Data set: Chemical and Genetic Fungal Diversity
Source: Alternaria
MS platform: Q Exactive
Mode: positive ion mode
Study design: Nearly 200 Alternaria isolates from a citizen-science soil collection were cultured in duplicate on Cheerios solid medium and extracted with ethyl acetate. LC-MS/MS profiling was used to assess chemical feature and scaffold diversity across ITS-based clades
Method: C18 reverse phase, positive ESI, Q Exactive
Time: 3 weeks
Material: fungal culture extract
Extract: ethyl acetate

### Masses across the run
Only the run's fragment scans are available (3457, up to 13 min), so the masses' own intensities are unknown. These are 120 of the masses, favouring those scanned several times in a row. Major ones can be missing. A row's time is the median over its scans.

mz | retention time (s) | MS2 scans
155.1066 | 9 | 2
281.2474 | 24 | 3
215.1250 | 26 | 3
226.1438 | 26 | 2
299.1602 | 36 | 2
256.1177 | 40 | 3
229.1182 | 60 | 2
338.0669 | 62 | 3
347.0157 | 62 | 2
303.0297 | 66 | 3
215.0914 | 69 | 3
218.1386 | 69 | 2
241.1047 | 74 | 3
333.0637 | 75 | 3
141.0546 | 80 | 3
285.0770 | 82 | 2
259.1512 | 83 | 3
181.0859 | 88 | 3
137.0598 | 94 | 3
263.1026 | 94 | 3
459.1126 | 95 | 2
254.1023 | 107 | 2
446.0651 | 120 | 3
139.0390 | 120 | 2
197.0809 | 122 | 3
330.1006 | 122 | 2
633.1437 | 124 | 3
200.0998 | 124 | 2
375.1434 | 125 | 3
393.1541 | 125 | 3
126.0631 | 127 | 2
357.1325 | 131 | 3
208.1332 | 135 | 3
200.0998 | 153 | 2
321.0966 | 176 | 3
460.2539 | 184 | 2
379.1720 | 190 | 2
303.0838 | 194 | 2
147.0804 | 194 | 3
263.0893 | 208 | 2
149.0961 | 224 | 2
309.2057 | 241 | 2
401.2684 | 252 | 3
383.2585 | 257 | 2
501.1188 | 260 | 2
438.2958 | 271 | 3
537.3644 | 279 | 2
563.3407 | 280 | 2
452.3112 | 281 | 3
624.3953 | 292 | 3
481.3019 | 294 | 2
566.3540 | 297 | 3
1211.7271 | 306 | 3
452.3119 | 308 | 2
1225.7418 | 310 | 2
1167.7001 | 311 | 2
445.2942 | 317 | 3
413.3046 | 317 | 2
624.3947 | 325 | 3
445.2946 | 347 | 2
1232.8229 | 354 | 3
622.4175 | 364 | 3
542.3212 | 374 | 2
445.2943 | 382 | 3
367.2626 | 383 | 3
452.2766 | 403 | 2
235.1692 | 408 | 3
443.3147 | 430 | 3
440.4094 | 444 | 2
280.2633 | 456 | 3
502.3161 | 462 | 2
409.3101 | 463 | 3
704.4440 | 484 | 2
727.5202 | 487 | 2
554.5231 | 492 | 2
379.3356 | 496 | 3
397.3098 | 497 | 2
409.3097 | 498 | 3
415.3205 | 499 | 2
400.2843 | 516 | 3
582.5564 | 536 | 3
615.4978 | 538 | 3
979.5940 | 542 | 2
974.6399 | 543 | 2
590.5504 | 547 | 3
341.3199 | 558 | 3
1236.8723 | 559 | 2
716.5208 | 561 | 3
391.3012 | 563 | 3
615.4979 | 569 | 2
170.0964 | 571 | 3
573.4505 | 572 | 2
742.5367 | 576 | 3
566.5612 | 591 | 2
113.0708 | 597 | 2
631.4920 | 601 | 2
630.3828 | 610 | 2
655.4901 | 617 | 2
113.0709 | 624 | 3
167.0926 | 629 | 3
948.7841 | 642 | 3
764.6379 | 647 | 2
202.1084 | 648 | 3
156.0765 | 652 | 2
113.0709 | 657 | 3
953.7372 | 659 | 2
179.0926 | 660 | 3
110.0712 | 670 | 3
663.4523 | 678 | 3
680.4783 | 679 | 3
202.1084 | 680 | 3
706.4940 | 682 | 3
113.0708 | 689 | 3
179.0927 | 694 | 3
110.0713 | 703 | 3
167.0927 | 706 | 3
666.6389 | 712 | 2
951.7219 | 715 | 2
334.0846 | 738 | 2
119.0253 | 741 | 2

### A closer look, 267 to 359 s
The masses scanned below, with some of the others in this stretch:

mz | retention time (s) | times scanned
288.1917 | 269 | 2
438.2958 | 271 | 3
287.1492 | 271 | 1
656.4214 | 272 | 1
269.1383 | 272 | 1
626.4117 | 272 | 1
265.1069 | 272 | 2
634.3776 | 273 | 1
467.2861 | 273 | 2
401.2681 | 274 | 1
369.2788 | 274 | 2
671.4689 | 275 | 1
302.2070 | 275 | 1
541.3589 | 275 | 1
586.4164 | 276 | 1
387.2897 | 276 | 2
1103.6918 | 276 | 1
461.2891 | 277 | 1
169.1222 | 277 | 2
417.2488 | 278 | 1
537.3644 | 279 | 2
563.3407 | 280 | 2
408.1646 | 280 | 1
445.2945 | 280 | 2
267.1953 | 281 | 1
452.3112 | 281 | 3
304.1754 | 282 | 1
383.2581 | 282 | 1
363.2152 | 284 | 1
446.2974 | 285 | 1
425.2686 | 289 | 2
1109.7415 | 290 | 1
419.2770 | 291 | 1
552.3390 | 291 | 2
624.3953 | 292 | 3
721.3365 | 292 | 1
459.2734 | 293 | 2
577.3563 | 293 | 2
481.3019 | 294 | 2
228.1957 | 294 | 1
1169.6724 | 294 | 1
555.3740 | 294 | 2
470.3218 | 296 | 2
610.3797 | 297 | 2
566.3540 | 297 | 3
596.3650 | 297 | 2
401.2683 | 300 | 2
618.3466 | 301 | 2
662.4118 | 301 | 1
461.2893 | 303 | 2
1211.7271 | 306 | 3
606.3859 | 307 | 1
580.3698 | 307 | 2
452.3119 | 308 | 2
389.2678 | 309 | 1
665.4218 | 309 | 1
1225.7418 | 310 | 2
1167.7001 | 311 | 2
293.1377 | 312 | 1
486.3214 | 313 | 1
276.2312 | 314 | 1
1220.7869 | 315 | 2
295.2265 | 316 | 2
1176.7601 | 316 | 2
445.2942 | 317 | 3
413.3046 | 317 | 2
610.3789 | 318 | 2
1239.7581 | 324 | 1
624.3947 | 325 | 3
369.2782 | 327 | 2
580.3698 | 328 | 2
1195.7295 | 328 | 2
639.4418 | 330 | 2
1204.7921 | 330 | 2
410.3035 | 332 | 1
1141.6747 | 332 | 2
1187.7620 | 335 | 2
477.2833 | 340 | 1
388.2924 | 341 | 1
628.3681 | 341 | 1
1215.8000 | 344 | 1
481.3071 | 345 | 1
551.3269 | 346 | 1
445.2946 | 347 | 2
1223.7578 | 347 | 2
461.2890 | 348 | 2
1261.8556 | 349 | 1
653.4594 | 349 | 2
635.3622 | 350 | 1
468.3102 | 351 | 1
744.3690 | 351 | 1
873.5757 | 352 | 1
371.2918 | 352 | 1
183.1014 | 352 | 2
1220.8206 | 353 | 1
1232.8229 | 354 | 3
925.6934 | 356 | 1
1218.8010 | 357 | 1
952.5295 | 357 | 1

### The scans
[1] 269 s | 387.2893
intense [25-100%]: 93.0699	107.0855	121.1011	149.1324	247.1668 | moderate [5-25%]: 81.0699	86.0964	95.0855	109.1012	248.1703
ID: Low-mass fragments fit 149.1324 C11H17+, 121.1011 C9H13+, 109.1012 C8H13+, 107.0855 C8H11+, 95.0855 C7H11+, 93.0699 C7H9+, 86.0964 C5H12N+, 81.0699 C6H9+.

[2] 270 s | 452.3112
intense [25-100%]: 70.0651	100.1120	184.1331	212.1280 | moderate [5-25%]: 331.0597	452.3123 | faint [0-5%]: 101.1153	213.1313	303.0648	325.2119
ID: Ion C24H42N3O5+, likely [M+H]+ of C24H41N3O5; structure open.
Assigned peaks: 70.0651 C4H8N+; 100.1120 C6H14N+; 184.1331 C10H18NO2+; 212.1280 C11H18NO3+; 452.3123 C24H42N3O5+ (precursor)

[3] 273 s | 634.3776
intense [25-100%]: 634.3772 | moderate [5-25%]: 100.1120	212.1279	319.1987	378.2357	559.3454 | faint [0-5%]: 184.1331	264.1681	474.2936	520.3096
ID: Ion C30H53N5NaO8+, likely [M+Na]+ of C30H53N5O8; structure open.
Assigned peaks: 100.1120 C6H14N+; 184.1331 C10H18NO2+; 212.1279 C11H18NO3+; 264.1681 C12H23N3NaO2+; 520.3096 C24H43N5NaO6+; 559.3454 C28H48N4NaO6+ (loss of C2H5NO2); 634.3772 C30H53N5NaO8+ (precursor)

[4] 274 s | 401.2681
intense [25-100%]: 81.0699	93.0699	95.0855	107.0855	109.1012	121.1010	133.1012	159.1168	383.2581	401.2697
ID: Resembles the [M+H]+ spectrum of a known compound (COC(=O)C1(C)CCC2(C)CCC3(C)C(=C2C1)CC(=O)C1C2(C)CCC(O)C(C)(C)C2CCC13C, m/z 485.3625); the precursor differs by -C6H12. (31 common, 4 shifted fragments) So [M+H]+ of C25H36O4. The formula is firmer than the structure.
Assigned peaks: 81.0699 C6H9+; 93.0699 C7H9+; 95.0855 C7H11+; 107.0855 C8H11+; 109.1012 C8H13+; 121.1010 C9H13+; 133.1012 C10H13+; 159.1168 C12H15+; 401.2697 C25H37O4+ (precursor)

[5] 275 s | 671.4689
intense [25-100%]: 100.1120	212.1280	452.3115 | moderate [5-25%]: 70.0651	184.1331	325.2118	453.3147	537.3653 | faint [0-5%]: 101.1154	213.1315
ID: Ion C33H63N6O8+, likely [M+NH4]+ of C33H59N5O8; structure open.
Assigned peaks: 70.0651 C4H8N+; 100.1120 C6H14N+; 184.1331 C10H18NO2+; 212.1280 C11H18NO3+; 325.2118 C17H29N2O4+; 452.3115 C24H42N3O5+; 537.3653 C28H49N4O6+

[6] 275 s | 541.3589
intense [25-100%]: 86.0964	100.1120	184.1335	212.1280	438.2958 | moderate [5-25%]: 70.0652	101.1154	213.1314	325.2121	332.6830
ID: Ion C27H49N4O7+, likely [M+H]+ of C27H48N4O7; structure open.
Assigned peaks: 70.0652 C4H8N+; 86.0964 C5H12N+; 100.1120 C6H14N+; 184.1335 C10H18NO2+; 212.1280 C11H18NO3+; 325.2121 C17H29N2O4+; 438.2958 C23H40N3O5+

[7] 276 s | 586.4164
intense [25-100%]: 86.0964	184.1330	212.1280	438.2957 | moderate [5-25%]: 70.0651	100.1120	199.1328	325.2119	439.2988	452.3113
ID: Ion C29H56N5O7+, likely [M+NH4]+ of C29H52N4O7; structure open.
Assigned peaks: 70.0651 C4H8N+; 86.0964 C5H12N+; 100.1120 C6H14N+; 184.1330 C10H18NO2+; 199.1328 C11H19O3+; 212.1280 C11H18NO3+; 325.2119 C17H29N2O4+; 438.2957 C23H40N3O5+; 452.3113 C24H42N3O5+

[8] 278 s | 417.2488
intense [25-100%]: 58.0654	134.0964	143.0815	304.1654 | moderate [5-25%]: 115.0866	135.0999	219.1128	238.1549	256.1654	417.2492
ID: Ion C22H33N4O4+, likely [M+H]+ of C22H32N4O4; structure open.
Assigned peaks: 58.0654 C3H8N+; 115.0866 C5H11N2O+; 134.0964 C9H12N+; 143.0815 C6H11N2O2+; 219.1128 C12H15N2O2+; 238.1549 C12H20N3O2+; 256.1654 C12H22N3O3+; 304.1654 C16H22N3O3+; 417.2492 C22H33N4O4+ (precursor)
Candidates for C22H32N4O4 [M+H]+, with the chance of each: CC(C)CC1N=C(O)C(C)N(C)C(=O)CN=C(O)C(Cc2ccccc2)N(C)C1=O (0.14); CC(C)CC1NC(=O)C(Cc2ccccc2)N(C)C(=O)CNC(=O)C(C)N(C)C1=O (in silico) (0.03); other (0.83)

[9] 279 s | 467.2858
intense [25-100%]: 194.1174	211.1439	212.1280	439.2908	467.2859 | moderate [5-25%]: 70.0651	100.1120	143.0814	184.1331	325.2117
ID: Ion C23H39N4O6+, likely [M+H]+ of C23H38N4O6; structure open.
Assigned peaks: 70.0651 C4H8N+; 100.1120 C6H14N+; 143.0814 C6H11N2O2+; 184.1331 C10H18NO2+; 194.1174 C11H16NO2+; 211.1439 C11H19N2O2+; 212.1280 C11H18NO3+; 325.2117 C17H29N2O4+; 439.2908 C22H39N4O5+ (loss of CO); 467.2859 C23H39N4O6+ (precursor)

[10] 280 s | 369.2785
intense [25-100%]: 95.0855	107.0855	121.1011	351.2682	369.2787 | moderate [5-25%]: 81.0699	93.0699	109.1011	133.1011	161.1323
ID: Ion formula C25H37O2+; adduct and structure open.
Assigned peaks: 81.0699 C6H9+; 93.0699 C7H9+; 95.0855 C7H11+; 107.0855 C8H11+; 109.1011 C8H13+; 121.1011 C9H13+; 133.1011 C10H13+; 161.1323 C12H17+; 351.2682 C25H35O+ (loss of H2O); 369.2787 C25H37O2+ (precursor)
Candidates, with the chance of each: Variecolin, C=C(C)C1CCC2(C)CCC3(C)CC4C(C)CC(=O)C4C(C=O)=CCC3C12 as [M+H]+ (0.06); CC1=CCC2(C)C(=O)C3OCC(C)C3C2CC=C(C)C(O)CCC(C)=CCC1 as [M+H-H2O]+ (0.06); other (0.88)

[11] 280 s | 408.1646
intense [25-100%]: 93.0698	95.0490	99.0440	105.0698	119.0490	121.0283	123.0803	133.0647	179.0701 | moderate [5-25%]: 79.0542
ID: Ion C20H26NO8+, likely [M+NH4]+ of C20H22O8; structure open.
Assigned peaks: 79.0542 C6H7+; 93.0698 C7H9+; 95.0490 C6H7O+; 99.0440 C5H7O2+; 105.0698 C8H9+; 119.0490 C8H7O+; 121.0283 C7H5O2+; 123.0803 C8H11O+; 133.0647 C9H9O+; 179.0701 C10H11O3+

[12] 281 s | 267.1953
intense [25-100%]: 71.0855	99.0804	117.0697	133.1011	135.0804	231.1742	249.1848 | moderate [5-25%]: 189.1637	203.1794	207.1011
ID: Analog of FA 18:2;O; mass difference -30.0470, -C2H6. (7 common, 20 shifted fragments) Likely C16H26O3, observed as [M+H]+. The formula is firmer than the structure.
Assigned peaks: 99.0804 C6H11O+; 117.0697 C9H9+; 133.1011 C10H13+; 135.0804 C9H11O+; 203.1794 C15H23+ (loss of CH2O2 + H2O); 231.1742 C16H23O+ (loss of 2 H2O); 249.1848 C16H25O2+ (loss of H2O)

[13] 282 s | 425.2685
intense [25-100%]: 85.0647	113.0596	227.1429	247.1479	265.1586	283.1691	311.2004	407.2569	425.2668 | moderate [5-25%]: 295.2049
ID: Ion formula C27H37O4+; adduct and structure open.
Assigned peaks: 85.0647 C5H9O+; 113.0596 C6H9O2+; 227.1429 C16H19O+; 247.1479 C19H19+; 265.1586 C19H21O+; 283.1691 C19H23O2+; 295.2049 C21H27O+; 311.2004 C21H27O2+; 407.2569 C27H35O3+ (loss of H2O); 425.2668 C27H37O4+ (precursor)

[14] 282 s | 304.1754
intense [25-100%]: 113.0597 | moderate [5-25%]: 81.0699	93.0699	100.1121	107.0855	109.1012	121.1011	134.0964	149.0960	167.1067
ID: Ion formula C14H26NO6+; adduct and structure open.
Assigned peaks: 81.0699 C6H9+; 93.0699 C7H9+; 107.0855 C8H11+; 109.1012 C8H13+; 113.0597 C6H9O2+; 121.1011 C9H13+; 149.0960 C10H13O+; 167.1067 C10H15O2+

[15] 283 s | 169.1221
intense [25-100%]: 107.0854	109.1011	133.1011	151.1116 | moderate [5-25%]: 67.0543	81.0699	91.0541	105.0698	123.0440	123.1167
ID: Ion formula C10H17O2+; adduct and structure open.
Assigned peaks: 67.0543 C5H7+; 81.0699 C6H9+ (loss of C4H8O2); 91.0541 C7H7+; 105.0698 C8H9+; 107.0854 C8H11+ (loss of C2H6O2); 109.1011 C8H13+ (loss of C2H4O2); 123.1167 C9H15+ (loss of CH2O2); 133.1011 C10H13+ (loss of 2 H2O); 151.1116 C10H15O+ (loss of H2O)

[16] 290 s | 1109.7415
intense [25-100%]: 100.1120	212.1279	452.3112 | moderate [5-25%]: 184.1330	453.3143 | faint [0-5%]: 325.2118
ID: Ion formula C56H101N8O14+; adduct and structure open. Another ion of the same compound would help confirm this.
Assigned peaks: 100.1120 C6H14N+; 184.1330 C10H18NO2+; 212.1279 C11H18NO3+; 325.2118 C17H29N2O4+; 452.3112 C24H42N3O5+

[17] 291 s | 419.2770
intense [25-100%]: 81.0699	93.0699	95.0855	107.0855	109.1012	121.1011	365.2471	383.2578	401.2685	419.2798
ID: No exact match. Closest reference: Digitoxigenin, CC12CCC(O)CC1CCC1C2CCC2(C)C(C3=CC(=O)OC3)CCC12O ([M+H]+ 375.2530), shifted by +44.0262 (+C2H4O). (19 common, 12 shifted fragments) Likely C25H38O5, observed as [M+H]+. The scaffold is a hypothesis.
Assigned peaks: 81.0699 C6H9+; 93.0699 C7H9+; 95.0855 C7H11+; 107.0855 C8H11+; 109.1012 C8H13+; 121.1011 C9H13+; 365.2471 C25H33O2+ (loss of 3 H2O); 383.2578 C25H35O3+ (loss of 2 H2O); 401.2685 C25H37O4+ (loss of H2O); 419.2798 C25H39O5+ (precursor)

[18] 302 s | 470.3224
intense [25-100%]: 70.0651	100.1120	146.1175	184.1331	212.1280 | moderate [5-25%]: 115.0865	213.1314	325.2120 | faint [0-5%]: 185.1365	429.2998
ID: Ion C24H44N3O6+, likely [M+H]+ of C24H43N3O6; structure open. Likely class: Carboxylic acids and derivatives.
Assigned peaks: 70.0651 C4H8N+; 100.1120 C6H14N+; 115.0865 C5H11N2O+; 146.1175 C7H16NO2+; 184.1331 C10H18NO2+; 212.1280 C11H18NO3+; 325.2120 C17H29N2O4+

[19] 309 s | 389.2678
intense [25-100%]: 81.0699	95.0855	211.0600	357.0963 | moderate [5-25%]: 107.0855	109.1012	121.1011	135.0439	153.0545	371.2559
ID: Ion formula C24H37O4+; adduct and structure open.
Assigned peaks: 81.0699 C6H9+; 95.0855 C7H11+; 107.0855 C8H11+; 109.1012 C8H13+; 121.1011 C9H13+; 135.0439 C8H7O2+; 153.0545 C8H9O3+
Candidates for C24H38O5 [M+H-H2O]+, with the chance of each: C=CCCC=CC=CCCCCCCC1CCC(C2CCC(CC(=O)O)OO2)O1 (0.13); other (0.87)

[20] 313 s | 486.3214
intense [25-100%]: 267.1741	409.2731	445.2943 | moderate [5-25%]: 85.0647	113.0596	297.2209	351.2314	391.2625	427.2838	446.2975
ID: Ion formula C29H44NO5+; adduct and structure open. Another ion of the same compound would help confirm this.
Assigned peaks: 85.0647 C5H9O+; 113.0596 C6H9O2+; 267.1741 C19H23O+; 297.2209 C21H29O+; 351.2314 C24H31O2+; 391.2625 C27H35O2+; 409.2731 C27H37O3+ (loss of C2H7NO2); 427.2838 C27H39O4+ (loss of C2H5NO); 445.2943 C27H41O5+ (loss of C2H3N)

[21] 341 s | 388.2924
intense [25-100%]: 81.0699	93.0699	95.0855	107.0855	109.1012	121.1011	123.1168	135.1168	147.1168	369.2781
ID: Ion formula C25H39O3+; adduct and structure open. Likely class: Prenol lipids. What was isolated is the M+1 isotope of that ion.

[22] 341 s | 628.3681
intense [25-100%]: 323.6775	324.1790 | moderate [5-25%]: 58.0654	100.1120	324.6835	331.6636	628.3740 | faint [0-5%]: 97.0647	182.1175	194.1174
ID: Tentative composition C31H51N5NaO7+. Another ion of the same compound would help confirm this.

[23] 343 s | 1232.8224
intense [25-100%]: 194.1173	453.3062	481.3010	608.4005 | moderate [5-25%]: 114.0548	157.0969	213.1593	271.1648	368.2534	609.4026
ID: Ion formula C62H110N11O14+; adduct and structure open. Another ion of the same compound would help confirm this.
Assigned peaks: 114.0548 C5H8NO2+; 157.0969 C7H13N2O2+; 194.1173 C11H16NO2+; 213.1593 C11H21N2O2+; 271.1648 C13H23N2O4+; 368.2534 C19H34N3O4+

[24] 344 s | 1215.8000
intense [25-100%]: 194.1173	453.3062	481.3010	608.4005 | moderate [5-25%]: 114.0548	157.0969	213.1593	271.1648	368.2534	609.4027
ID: Ion formula C62H107N10O14+; adduct and structure open.
Assigned peaks: 114.0548 C5H8NO2+; 157.0969 C7H13N2O2+; 194.1173 C11H16NO2+; 213.1593 C11H21N2O2+; 271.1648 C13H23N2O4+; 368.2534 C19H34N3O4+

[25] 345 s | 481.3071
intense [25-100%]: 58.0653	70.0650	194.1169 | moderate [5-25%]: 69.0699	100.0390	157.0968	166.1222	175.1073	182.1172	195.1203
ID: Low-mass fragments fit 166.1222 C10H16NO+, 157.0968 C7H13N2O2+, 100.0390 C4H6NO2+, 70.0650 C4H8N+, 69.0699 C5H9+, 58.0653 C3H8N+. Possible markers: 70.0650 (proline immonium). Tentative formulas, best first: C29H41N2O4+ 0.10.

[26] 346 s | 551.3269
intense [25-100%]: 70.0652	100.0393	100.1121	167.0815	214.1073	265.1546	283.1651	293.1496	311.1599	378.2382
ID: Low-mass fragments fit 167.0815 C8H11N2O2+, 100.1121 C6H14N+, 100.0393 C4H6NO2+, 70.0652 C4H8N+. Possible markers: 70.0652 (proline immonium).

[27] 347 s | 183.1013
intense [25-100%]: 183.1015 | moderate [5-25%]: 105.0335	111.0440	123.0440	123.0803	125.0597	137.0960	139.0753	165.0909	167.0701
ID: Precursor loses H2O to 165.0909, CH2O2 to 137.0960, C2H4O2 to 123.0803. Low-mass fragments fit 137.0960 C9H13O+, 125.0597 C7H9O2+, 123.0803 C8H11O+, 123.0440 C7H7O2+, 111.0440 C6H7O2+.

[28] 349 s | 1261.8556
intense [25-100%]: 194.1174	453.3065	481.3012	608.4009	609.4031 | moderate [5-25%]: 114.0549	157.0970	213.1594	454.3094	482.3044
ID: Low-mass fragments fit 157.0970 C7H13N2O2+, 114.0549 C5H8NO2+.

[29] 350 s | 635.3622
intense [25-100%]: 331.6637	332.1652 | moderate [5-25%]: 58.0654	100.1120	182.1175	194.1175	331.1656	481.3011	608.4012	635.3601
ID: Low-mass fragments fit 100.1120 C6H14N+, 58.0654 C3H8N+.

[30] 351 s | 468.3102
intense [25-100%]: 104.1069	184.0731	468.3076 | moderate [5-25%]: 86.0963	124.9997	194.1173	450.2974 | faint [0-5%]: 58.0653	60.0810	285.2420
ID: C22H47NO7P, seen as [M]+: LPC 14:0. The spectrum gives chain length, not branching or attachment site.
Assigned peaks: 60.0810 C3H10N+; 86.0963 C5H12N+; 104.1069 C5H14NO+; 124.9997 C2H6O4P+; 184.0731 C5H15NO4P+; 285.2420 C17H33O3+; 450.2974 C22H45NO6P+ (loss of H2O); 468.3076 C22H47NO7P+ (precursor)

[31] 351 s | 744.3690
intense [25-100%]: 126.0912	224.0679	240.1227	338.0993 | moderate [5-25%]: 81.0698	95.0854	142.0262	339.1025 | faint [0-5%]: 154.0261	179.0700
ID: Low-mass fragments fit 126.0912 C7H12NO+, 95.0854 C7H11+, 81.0698 C6H9+. Tentative formulas, best first: C38H54N3O12+ 0.10.

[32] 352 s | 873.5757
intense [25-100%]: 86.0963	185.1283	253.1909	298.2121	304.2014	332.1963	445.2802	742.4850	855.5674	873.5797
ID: Precursor loses H2O to 855.5674. Low-mass fragments fit 86.0963 C5H12N+. Possible markers: 86.0963 (leucine or isoleucine immonium).

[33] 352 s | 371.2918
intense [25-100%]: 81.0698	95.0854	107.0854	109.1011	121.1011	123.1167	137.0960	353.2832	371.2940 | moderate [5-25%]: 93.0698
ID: Best formula C23H40O2 as [M+Na]+; not identified further.
Assigned peaks: 81.0698 C6H9+; 93.0698 C7H9+; 95.0854 C7H11+; 107.0854 C8H11+; 109.1011 C8H13+; 121.1011 C9H13+; 123.1167 C9H15+; 137.0960 C9H13O+; 371.2940 C23H40NaO2+ (precursor)

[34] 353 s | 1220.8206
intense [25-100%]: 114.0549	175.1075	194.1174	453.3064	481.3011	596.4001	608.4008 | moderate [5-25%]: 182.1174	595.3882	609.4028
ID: Low-mass fragments fit 114.0549 C5H8NO2+.

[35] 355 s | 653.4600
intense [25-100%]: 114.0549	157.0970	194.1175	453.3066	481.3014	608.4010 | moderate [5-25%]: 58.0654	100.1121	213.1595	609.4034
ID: Tentative composition C33H61N6O7+.
Assigned peaks: 58.0654 C3H8N+; 100.1121 C6H14N+; 114.0549 C5H8NO2+; 157.0970 C7H13N2O2+; 194.1175 C11H16NO2+; 213.1595 C11H21N2O2+; 453.3066 C23H41N4O5+; 481.3014 C24H41N4O6+; 608.4010 C31H54N5O7+ (loss of C2H7N)

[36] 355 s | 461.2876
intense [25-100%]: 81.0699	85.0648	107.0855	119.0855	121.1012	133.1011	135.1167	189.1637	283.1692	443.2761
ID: Ion C27H41O6+, likely [M+H]+ of C27H40O6; structure open.
Assigned peaks: 81.0699 C6H9+; 85.0648 C5H9O+; 107.0855 C8H11+; 119.0855 C9H11+; 121.1012 C9H13+; 133.1011 C10H13+; 135.1167 C10H15+; 189.1637 C14H21+; 283.1692 C19H23O2+

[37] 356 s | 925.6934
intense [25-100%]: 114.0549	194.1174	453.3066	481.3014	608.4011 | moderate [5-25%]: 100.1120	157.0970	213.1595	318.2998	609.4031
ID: Low-mass fragments fit 157.0970 C7H13N2O2+, 114.0549 C5H8NO2+, 100.1120 C6H14N+.

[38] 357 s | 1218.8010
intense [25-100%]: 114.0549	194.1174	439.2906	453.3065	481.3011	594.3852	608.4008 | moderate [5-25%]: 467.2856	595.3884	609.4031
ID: Low-mass fragments fit 114.0549 C5H8NO2+.

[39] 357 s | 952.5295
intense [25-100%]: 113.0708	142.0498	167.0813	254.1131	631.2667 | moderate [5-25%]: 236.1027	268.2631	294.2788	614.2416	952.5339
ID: Low-mass fragments fit 167.0813 C8H11N2O2+, 142.0498 C6H8NO3+, 113.0708 C5H9N2O+.

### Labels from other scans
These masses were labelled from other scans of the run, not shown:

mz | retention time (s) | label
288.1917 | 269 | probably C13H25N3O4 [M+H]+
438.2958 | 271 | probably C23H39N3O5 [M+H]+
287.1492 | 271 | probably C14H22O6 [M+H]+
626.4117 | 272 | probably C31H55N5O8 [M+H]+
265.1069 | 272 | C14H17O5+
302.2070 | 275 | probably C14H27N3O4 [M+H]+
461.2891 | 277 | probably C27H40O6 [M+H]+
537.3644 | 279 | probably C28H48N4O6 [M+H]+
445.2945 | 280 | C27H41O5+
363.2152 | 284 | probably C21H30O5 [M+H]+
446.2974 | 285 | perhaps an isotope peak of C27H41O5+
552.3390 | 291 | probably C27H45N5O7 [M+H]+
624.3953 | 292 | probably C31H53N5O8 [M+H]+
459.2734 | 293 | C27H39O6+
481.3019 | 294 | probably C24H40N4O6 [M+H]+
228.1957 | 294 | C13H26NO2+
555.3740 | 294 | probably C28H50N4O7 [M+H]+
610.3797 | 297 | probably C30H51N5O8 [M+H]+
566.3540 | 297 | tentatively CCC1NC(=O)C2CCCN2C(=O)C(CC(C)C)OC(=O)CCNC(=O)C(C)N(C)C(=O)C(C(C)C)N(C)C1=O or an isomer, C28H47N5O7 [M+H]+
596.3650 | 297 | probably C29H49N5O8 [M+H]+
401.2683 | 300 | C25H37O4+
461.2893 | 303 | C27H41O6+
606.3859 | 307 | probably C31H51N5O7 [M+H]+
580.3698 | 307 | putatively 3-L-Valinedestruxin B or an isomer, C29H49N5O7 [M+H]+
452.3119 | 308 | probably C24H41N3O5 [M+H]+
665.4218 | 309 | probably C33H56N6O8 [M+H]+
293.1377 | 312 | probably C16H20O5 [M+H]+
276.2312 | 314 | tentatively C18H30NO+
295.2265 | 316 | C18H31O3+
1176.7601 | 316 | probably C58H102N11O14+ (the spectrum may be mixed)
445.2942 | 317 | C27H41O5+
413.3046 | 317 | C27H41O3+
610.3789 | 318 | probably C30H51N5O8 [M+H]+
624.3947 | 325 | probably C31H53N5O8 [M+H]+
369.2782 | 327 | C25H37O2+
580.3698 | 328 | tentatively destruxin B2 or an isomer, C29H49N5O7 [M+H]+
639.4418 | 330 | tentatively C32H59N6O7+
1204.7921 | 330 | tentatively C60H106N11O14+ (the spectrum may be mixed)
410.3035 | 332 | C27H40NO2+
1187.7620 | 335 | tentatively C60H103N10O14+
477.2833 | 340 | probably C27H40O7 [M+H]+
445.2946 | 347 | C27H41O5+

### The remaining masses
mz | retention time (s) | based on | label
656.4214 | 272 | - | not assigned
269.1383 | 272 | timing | probably [M+H-H2O]+ of the molecule that gives 287.1492 (C14H22O6)
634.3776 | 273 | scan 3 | probably C30H53N5O8 [M+Na]+
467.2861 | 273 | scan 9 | probably C23H38N4O6 [M+H]+
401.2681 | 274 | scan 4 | probably C25H36O4 [M+H]+
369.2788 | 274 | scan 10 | C25H37O2+
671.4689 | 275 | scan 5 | probably C33H59N5O8 [M+NH4]+
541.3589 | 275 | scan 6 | probably C27H48N4O7 [M+H]+
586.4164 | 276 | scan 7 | probably C29H52N4O7 [M+NH4]+
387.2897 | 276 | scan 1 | not assigned
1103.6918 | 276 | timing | probably [2M+Na]+ of the molecule that gives 541.3589 (C27H48N4O7)
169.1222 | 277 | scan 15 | C10H17O2+
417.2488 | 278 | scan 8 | probably C22H32N4O4 [M+H]+
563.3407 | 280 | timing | probably [M+Na]+ of the molecule that gives 541.3589 (C27H48N4O7)
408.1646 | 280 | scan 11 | probably C20H22O8 [M+NH4]+
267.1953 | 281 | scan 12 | probably C16H26O3 [M+H]+
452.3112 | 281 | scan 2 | probably C24H41N3O5 [M+H]+
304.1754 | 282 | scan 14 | C14H26NO6+
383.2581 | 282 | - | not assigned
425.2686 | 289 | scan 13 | C27H37O4+
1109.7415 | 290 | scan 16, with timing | probably [2M+H]+ of the molecule that gives 555.3740 (C28H50N4O7)
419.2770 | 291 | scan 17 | probably C25H38O5 [M+H]+
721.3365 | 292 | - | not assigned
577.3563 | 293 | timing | probably [M+Na]+ of the molecule that gives 555.3740 (C28H50N4O7)
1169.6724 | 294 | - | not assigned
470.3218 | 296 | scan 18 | probably C24H43N3O6 [M+H]+
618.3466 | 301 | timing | probably [M+Na]+ of the molecule that gives 596.3650 (C29H49N5O8)
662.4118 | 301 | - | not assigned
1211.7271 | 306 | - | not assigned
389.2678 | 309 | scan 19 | C24H37O4+
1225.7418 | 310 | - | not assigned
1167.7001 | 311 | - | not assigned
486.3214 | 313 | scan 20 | probably C29H44NO5+
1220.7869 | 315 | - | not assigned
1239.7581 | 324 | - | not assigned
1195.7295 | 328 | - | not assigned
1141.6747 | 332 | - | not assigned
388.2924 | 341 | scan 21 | perhaps an isotope peak of C25H39O3+
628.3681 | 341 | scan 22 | tentatively C31H51N5NaO7+
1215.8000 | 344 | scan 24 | C62H107N10O14+
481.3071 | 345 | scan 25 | not assigned
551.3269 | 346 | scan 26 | not assigned
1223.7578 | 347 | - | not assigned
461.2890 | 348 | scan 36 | probably C27H40O6 [M+H]+
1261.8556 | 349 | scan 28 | not assigned
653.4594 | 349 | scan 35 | tentatively C33H61N6O7+
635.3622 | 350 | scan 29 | not assigned
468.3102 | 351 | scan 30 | putatively LPC 14:0, C22H47NO7P [M]+
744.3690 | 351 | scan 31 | not assigned
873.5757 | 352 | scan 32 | not assigned
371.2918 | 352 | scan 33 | probably C23H40O2 [M+Na]+
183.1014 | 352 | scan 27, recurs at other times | not assigned (perhaps background, or a peak's tail)
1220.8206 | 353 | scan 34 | not assigned
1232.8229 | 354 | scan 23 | probably C62H110N11O14+
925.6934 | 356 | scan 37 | not assigned
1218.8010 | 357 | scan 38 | not assigned
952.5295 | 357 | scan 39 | not assigned

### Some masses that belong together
- At 271 s, 2 masses probably come from one molecule, C14H22O6: 287.1492 [M+H]+ and 269.1383 [M+H-H2O]+.
- At 275 s, 3 masses probably come from one molecule, C27H48N4O7: 541.3589 [M+H]+, 563.3407 [M+Na]+ and 1103.6918 [2M+Na]+.
- At 294 s, 3 masses probably come from one molecule, C28H50N4O7: 555.3740 [M+H]+, 577.3563 [M+Na]+ and 1109.7415 [2M+H]+.
- At 297 s, 2 masses probably come from one molecule, C29H49N5O8: 596.3650 [M+H]+ and 618.3466 [M+Na]+.